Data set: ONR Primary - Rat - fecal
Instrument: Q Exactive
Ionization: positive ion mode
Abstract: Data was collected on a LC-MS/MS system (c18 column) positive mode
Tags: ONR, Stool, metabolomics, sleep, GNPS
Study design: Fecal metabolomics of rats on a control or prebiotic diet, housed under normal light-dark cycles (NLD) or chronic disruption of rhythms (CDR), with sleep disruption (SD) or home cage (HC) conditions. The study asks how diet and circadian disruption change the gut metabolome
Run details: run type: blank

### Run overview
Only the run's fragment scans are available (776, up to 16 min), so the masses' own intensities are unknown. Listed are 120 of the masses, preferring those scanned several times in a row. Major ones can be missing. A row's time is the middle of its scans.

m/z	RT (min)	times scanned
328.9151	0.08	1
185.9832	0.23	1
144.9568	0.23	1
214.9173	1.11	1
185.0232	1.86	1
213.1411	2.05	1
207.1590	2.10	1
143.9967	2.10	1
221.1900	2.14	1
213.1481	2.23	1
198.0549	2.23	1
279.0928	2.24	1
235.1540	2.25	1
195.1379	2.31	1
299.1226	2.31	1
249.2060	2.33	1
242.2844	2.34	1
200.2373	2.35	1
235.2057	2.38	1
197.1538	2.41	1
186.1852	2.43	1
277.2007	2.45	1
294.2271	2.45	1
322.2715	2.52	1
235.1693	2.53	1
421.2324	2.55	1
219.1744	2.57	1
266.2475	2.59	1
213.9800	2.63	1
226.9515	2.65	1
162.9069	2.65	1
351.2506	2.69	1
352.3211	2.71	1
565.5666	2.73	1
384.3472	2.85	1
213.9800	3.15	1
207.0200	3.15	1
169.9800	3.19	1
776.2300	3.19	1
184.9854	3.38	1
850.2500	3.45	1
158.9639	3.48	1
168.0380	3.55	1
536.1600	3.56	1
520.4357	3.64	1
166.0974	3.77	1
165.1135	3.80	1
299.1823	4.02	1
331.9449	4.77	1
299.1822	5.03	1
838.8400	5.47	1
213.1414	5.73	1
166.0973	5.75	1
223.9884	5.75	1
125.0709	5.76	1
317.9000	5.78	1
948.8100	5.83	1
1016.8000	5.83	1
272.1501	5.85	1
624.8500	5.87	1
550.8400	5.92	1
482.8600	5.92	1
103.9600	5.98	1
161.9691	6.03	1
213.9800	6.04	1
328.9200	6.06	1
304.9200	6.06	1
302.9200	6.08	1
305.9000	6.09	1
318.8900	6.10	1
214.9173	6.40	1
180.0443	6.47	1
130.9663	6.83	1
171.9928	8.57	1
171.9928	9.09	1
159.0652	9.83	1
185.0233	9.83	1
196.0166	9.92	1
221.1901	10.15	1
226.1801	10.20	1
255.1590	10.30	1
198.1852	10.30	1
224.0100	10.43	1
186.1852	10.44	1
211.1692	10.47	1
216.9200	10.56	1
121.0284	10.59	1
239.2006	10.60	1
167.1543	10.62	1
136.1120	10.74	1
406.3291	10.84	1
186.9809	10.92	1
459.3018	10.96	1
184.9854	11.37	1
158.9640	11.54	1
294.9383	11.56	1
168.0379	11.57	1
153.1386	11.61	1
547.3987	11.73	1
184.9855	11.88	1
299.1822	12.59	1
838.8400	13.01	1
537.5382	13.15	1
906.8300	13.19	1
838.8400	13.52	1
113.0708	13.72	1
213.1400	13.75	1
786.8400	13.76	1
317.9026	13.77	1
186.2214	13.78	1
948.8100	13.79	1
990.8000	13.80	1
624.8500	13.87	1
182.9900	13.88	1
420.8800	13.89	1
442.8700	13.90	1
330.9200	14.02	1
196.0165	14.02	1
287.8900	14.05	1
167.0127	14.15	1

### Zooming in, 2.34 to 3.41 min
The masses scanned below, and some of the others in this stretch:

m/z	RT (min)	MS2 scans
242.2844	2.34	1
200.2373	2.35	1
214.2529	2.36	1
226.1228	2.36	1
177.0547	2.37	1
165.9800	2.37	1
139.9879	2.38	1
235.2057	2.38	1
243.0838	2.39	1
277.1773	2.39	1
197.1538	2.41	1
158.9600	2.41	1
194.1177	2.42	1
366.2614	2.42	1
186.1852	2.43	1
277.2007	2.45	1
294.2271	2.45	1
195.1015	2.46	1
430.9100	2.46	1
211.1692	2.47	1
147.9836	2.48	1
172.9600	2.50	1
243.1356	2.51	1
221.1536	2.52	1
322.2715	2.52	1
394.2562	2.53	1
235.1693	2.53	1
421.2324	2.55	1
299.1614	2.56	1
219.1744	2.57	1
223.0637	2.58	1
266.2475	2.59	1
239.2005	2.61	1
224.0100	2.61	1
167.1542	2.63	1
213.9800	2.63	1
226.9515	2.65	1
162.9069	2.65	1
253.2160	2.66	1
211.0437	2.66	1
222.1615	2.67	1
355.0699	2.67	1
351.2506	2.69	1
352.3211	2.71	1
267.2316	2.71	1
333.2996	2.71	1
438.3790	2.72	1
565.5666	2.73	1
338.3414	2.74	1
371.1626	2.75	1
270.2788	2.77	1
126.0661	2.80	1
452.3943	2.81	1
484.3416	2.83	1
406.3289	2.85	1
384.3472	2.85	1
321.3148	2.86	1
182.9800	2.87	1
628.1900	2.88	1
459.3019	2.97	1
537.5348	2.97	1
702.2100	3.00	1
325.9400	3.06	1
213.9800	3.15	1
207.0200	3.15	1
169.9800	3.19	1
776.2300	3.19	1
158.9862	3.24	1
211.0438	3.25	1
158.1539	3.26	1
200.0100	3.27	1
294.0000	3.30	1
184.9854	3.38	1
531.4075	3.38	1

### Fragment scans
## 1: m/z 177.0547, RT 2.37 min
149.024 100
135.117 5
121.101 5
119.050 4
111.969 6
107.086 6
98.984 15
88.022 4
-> Precursor loses C2H4 to 149.024. The ion is C10H9O3+. A better scan would help confirm this. (p = 0.97).
Structure candidates for C10H10O4 [M+H-H2O]+, most likely first: 0.40 Monoethyl phthalate, CCOC(=O)c1ccccc1C(=O)O; 0.60 something else

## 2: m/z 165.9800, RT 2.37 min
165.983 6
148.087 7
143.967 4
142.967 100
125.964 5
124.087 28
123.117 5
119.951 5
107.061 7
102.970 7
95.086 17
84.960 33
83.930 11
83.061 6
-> Reads as inorganic or metal-containing ion. A better scan would help confirm this. (p = 0.78)

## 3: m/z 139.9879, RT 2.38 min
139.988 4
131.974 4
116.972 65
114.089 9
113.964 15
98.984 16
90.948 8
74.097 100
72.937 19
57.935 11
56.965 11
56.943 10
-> Reads as inorganic or metal-containing ion. (p = 0.80)

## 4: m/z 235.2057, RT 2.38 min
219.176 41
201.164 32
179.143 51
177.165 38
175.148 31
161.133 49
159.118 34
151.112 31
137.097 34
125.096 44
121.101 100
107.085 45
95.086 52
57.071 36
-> The ion is C16H27O+. (p = 0.98).
Structure candidates for C16H26O [M+H]+, most likely first: 0.14 6,10,12-trimethyltrideca-3,5,9-trien-2-one, CC(=O)C=CC=C(C)CCC=C(C)CC(C)C; 0.11 4,8,12-trimethyltrideca-3,7,11-trien-2-one, CC(=O)C=C(C)CCC=C(C)CCC=C(C)C; 0.07 3,6-dimethyl-6-(6-methylhept-5-en-2-yl)cyclohex-2-en-1-one, CC(C)=CCCC(C)C1(C)CCC(C)=CC1=O; 0.68 something else

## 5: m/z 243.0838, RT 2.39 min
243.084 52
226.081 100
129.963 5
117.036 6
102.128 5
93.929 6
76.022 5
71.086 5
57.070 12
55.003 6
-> Best ion formula, uncertain: C15H15OS+. A better scan would help confirm this. (p = 0.83).
Structure candidates for C15H14OS [M+H]+, most likely first: 0.11 2-ethyl-8-methyldibenzothiophene 5-oxide, CCc1ccc2c(c1)-c1cc(C)ccc1S2=O; 0.08 9,9-dimethylthioxanthene 10-oxide, CC1(C)c2ccccc2S(=O)c2ccccc21; 0.03 3-ethyl-7-methyldibenzothiophene 5-oxide, CCc1ccc2c(c1)S(=O)c1cc(C)ccc1-2; 0.78 something else

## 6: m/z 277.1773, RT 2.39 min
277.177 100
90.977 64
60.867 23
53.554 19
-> Best ion formula, uncertain: C15H26NaO3+. This ion alone may not settle the call.

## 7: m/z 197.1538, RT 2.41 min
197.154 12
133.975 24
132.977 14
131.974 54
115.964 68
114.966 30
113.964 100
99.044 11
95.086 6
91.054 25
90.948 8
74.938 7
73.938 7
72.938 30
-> Reads as inorganic or metal-containing ion. (p = 0.80)

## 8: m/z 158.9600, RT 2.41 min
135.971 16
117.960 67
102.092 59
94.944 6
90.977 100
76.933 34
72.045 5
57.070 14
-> Reads as inorganic or metal-containing ion. (p = 0.80)

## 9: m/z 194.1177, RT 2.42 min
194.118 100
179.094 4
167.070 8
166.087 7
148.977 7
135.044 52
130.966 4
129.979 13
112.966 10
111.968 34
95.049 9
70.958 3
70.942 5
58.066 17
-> Precursor loses C2H4 to 166.087, C3H9N to 135.044. Likely formula C11H16NO2 ([M]+, ion C11H16NO2+). (p = 0.72).
Structure candidates for C11H16NO2 [M]+, most likely first: 0.32 (4-carboxyphenyl)methyl-trimethylazanium, C[N+](C)(C)Cc1ccc(C(=O)O)cc1; 0.68 something else

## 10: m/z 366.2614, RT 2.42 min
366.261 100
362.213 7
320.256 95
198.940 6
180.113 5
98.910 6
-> The ion is C19H37NNaO4+. (p = 0.90)

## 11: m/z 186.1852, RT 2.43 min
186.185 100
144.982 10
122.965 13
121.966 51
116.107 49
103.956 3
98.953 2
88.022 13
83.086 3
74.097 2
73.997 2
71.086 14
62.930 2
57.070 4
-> Likely formula C11H23NO ([M+H]+, ion C11H24NO+).

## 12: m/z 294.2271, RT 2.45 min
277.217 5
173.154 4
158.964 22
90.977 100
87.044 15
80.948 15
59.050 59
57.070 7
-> Best ion formula, uncertain: C14H32NO5+. Much of the strong signal is not assigned to this ion.

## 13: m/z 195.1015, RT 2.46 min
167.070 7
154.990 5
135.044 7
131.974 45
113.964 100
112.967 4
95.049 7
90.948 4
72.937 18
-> Best ion formula, uncertain: C11H15O3+. Much of the strong signal is not assigned to this ion.

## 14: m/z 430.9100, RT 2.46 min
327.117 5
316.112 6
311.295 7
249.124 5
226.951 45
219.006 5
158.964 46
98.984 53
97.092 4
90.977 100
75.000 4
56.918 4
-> Reads as salt cluster ion. (p = 0.80)

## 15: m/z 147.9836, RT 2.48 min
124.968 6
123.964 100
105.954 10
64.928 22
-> Reads as inorganic or metal-containing ion. (p = 0.80)

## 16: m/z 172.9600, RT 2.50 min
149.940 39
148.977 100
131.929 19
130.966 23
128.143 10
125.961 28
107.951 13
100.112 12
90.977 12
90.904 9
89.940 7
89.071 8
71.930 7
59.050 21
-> Reads as inorganic or metal-containing ion. (p = 0.80)

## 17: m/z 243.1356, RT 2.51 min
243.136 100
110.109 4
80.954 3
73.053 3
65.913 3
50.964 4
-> Best ion formula, uncertain: C14H20NaO2+.

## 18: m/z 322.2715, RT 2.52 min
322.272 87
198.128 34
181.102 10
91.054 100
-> The ion is C18H37NNaO2+. This ion alone may not settle the call. (p = 0.94)

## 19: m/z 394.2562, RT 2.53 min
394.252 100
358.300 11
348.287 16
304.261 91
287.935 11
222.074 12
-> The ion is C20H37NNaO5+. (p = 0.91).
Structure candidates for C20H37NO5 [M+Na]+, most likely first: 0.16 2-(hexadecanoylamino)butanedioic acid, CCCCCCCCCCCCCCCC(=O)NC(CC(=O)O)C(=O)O; 0.84 something else

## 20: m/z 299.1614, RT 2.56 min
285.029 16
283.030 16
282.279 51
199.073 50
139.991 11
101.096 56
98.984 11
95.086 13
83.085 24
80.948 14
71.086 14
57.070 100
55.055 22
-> Likely Bis(2-butoxyethyl) hydrogen phosphate, CCCCOCCOP(=O)(O)OCCOCCCC (C12H27O6P, [M+H]+). (p = 0.82). Class: Organic phosphoric acids and derivatives.
Structure candidates for C12H27O6P [M+H]+, most likely first: 0.82 Bis(2-butoxyethyl) hydrogen phosphate, CCCCOCCOP(=O)(O)OCCOCCCC; 0.05 bis[2-(2-methylpropoxy)ethyl] hydrogen phosphate, CC(C)COCCOP(=O)(O)OCCOCC(C)C; 0.13 something else

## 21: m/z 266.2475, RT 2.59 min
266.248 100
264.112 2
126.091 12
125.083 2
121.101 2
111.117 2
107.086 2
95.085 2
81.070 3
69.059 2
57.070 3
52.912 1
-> The ion is C17H32NO+. (p = 0.96)

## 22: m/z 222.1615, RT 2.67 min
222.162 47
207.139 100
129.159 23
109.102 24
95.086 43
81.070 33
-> No confident formula. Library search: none.

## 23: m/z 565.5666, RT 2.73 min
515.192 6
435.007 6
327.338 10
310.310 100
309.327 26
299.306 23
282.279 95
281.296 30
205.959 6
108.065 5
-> Tentatively N-[2-(hexadecanoylamino)ethyl]octadecanamide, CCCCCCCCCCCCCCCCCC(=O)NCCNC(=O)CCCCCCCCCCCCCCC or a related isomer (C36H72N2O2, [M+H]+). (p = 0.52). Class: Fatty Acyls.
Structure candidates for C36H72N2O2 [M+H]+, most likely first: 0.43 N-[2-(hexadecanoylamino)ethyl]octadecanamide, CCCCCCCCCCCCCCCCCC(=O)NCCNC(=O)CCCCCCCCCCCCCCC; 0.57 something else

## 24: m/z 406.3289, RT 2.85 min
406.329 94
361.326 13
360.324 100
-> The ion is C23H45NNaO3+. (p = 0.91).
Structure candidates for C23H45NO3 [M+Na]+, most likely first: 0.10 11-(dodecanoylamino)undecanoic acid, CCCCCCCCCCCC(=O)NCCCCCCCCCCC(=O)O; 0.04 Serinolamide A, CCCCCCCCCCCCCC=CCCC(=O)N(C)C(CO)COC; 0.86 something else

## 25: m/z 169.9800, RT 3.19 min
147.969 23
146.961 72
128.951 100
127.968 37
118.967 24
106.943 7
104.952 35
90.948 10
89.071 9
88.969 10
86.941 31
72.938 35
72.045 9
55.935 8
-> Reads as inorganic or metal-containing ion. (p = 0.80)

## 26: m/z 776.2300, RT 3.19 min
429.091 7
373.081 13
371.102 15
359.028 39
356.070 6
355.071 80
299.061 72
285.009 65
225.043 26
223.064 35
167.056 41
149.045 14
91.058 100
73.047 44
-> Reads as siloxane background ion. (p = 0.95)

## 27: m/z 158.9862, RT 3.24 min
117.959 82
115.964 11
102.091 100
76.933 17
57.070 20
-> Reads as inorganic or metal-containing ion. A better scan would help confirm this. (p = 0.78)

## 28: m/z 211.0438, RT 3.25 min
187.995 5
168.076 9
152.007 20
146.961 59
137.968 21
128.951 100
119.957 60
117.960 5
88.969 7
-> Reads as inorganic or metal-containing ion. (p = 0.80)

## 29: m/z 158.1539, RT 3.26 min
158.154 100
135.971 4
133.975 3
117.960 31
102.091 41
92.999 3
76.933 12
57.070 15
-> Precursor loses C4H8 to 102.091. Likely formula C9H19NO ([M+H]+, ion C9H20NO+). (p = 0.90)

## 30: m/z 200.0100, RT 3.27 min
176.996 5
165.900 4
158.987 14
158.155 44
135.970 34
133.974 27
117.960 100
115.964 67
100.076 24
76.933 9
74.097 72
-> Reads as inorganic or metal-containing ion. (p = 0.80)

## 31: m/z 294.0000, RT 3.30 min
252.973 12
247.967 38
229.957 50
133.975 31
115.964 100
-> Reads as inorganic or metal-containing ion. (p = 0.80)

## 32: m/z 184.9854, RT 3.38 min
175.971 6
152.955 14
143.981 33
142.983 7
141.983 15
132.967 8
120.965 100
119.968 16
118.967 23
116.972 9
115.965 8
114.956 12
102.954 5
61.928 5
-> Reads as inorganic or metal-containing ion. (p = 0.80)

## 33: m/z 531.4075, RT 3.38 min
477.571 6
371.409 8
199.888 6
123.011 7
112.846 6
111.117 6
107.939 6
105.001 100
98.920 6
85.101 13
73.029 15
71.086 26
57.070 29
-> [M+H]+ of C30H58O5S; probably CCCCCCCCCCCCOC(=O)CCSCCC(=O)OCCCCCCC(O)CCCCC or a near isomer. (p = 0.83) Class: Carboxylic acids and derivatives.

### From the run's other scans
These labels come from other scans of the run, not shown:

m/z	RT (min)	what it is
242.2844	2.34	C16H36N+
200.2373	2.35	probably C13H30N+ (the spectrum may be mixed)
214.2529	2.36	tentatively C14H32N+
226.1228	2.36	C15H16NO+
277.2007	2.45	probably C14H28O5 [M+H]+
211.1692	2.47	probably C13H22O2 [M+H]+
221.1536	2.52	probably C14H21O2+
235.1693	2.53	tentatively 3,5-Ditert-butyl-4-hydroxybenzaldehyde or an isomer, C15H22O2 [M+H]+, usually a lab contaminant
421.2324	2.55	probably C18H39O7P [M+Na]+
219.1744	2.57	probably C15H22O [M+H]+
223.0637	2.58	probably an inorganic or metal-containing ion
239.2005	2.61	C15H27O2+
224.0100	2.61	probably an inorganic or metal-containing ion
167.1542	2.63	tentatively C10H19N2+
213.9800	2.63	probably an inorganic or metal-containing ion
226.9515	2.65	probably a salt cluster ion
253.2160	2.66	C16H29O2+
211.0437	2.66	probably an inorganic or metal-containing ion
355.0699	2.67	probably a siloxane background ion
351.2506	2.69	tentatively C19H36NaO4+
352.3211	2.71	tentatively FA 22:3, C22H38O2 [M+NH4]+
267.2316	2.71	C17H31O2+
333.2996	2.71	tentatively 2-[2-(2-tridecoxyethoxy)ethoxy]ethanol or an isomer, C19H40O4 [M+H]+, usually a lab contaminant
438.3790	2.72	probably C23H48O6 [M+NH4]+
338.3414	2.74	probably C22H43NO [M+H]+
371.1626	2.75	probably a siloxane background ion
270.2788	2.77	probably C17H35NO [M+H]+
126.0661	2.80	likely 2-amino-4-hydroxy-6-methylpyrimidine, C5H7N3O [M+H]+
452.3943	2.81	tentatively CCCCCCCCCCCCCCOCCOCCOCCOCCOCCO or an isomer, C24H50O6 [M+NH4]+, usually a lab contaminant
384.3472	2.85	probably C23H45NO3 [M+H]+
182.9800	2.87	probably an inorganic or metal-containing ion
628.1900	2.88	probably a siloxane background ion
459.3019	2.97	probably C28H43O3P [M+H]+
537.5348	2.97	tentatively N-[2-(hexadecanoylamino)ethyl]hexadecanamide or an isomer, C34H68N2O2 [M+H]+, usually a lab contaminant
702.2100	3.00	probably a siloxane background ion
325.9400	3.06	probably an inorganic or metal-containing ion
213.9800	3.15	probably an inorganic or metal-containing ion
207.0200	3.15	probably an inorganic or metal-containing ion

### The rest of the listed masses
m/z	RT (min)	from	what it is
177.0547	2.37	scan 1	probably C10H9O3+
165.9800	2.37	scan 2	probably an inorganic or metal-containing ion
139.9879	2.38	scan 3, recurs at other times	probably an inorganic or metal-containing ion (perhaps background, or a peak's tail)
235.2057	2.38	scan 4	C16H27O+
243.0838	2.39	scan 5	tentatively C15H15OS+
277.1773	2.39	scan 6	tentatively C15H26NaO3+
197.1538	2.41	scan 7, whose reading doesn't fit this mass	no label
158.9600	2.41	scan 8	probably an inorganic or metal-containing ion
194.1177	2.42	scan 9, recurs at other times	probably C11H16NO2 [M]+ (perhaps background, or a peak's tail)
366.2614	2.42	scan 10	C19H37NNaO4+
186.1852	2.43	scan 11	probably C11H23NO [M+H]+
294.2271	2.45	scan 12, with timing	probably [M+NH4]+ of the molecule that gives 277.2007 (C14H28O5)
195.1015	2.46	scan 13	tentatively C11H15O3+ (the spectrum may be mixed)
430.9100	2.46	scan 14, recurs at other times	probably a salt cluster ion (perhaps background, or a peak's tail)
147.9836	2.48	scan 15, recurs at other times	probably an inorganic or metal-containing ion (perhaps background, or a peak's tail)
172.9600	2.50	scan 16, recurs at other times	probably an inorganic or metal-containing ion (perhaps background, or a peak's tail)
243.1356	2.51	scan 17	tentatively C14H20NaO2+
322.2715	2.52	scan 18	probably C18H37NNaO2+
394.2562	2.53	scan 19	C20H37NNaO5+
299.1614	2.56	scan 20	likely Bis(2-butoxyethyl) hydrogen phosphate, C12H27O6P [M+H]+, usually a lab contaminant
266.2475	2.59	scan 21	C17H32NO+
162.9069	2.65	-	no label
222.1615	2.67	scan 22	no label
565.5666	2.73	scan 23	tentatively N-[2-(hexadecanoylamino)ethyl]octadecanamide or an isomer, C36H72N2O2 [M+H]+, usually a lab contaminant
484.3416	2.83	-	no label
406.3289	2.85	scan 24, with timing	probably [M+Na]+ of the molecule that gives 384.3472 (C23H45NO3)
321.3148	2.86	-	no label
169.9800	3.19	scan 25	probably an inorganic or metal-containing ion
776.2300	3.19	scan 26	probably a siloxane background ion
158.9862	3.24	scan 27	probably an inorganic or metal-containing ion
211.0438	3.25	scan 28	probably an inorganic or metal-containing ion
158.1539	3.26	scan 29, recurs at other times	probably C9H19NO [M+H]+ (perhaps background, or a peak's tail)
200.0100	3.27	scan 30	probably an inorganic or metal-containing ion
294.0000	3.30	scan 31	probably an inorganic or metal-containing ion
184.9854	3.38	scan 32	probably an inorganic or metal-containing ion
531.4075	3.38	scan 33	likely CCCCCCCCCCCCOC(=O)CCSCCC(=O)OCCCCCCC(O)CCCCC or an isomer, C30H58O5S [M+H]+, usually a lab contaminant

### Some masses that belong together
- At 2.45 min, 2 masses probably come from one molecule, C14H28O5: 277.2007 [M+H]+ and 294.2271 [M+NH4]+.
- At 2.85 min, 2 masses probably come from one molecule, C23H45NO3: 384.3472 [M+H]+ and 406.3289 [M+Na]+.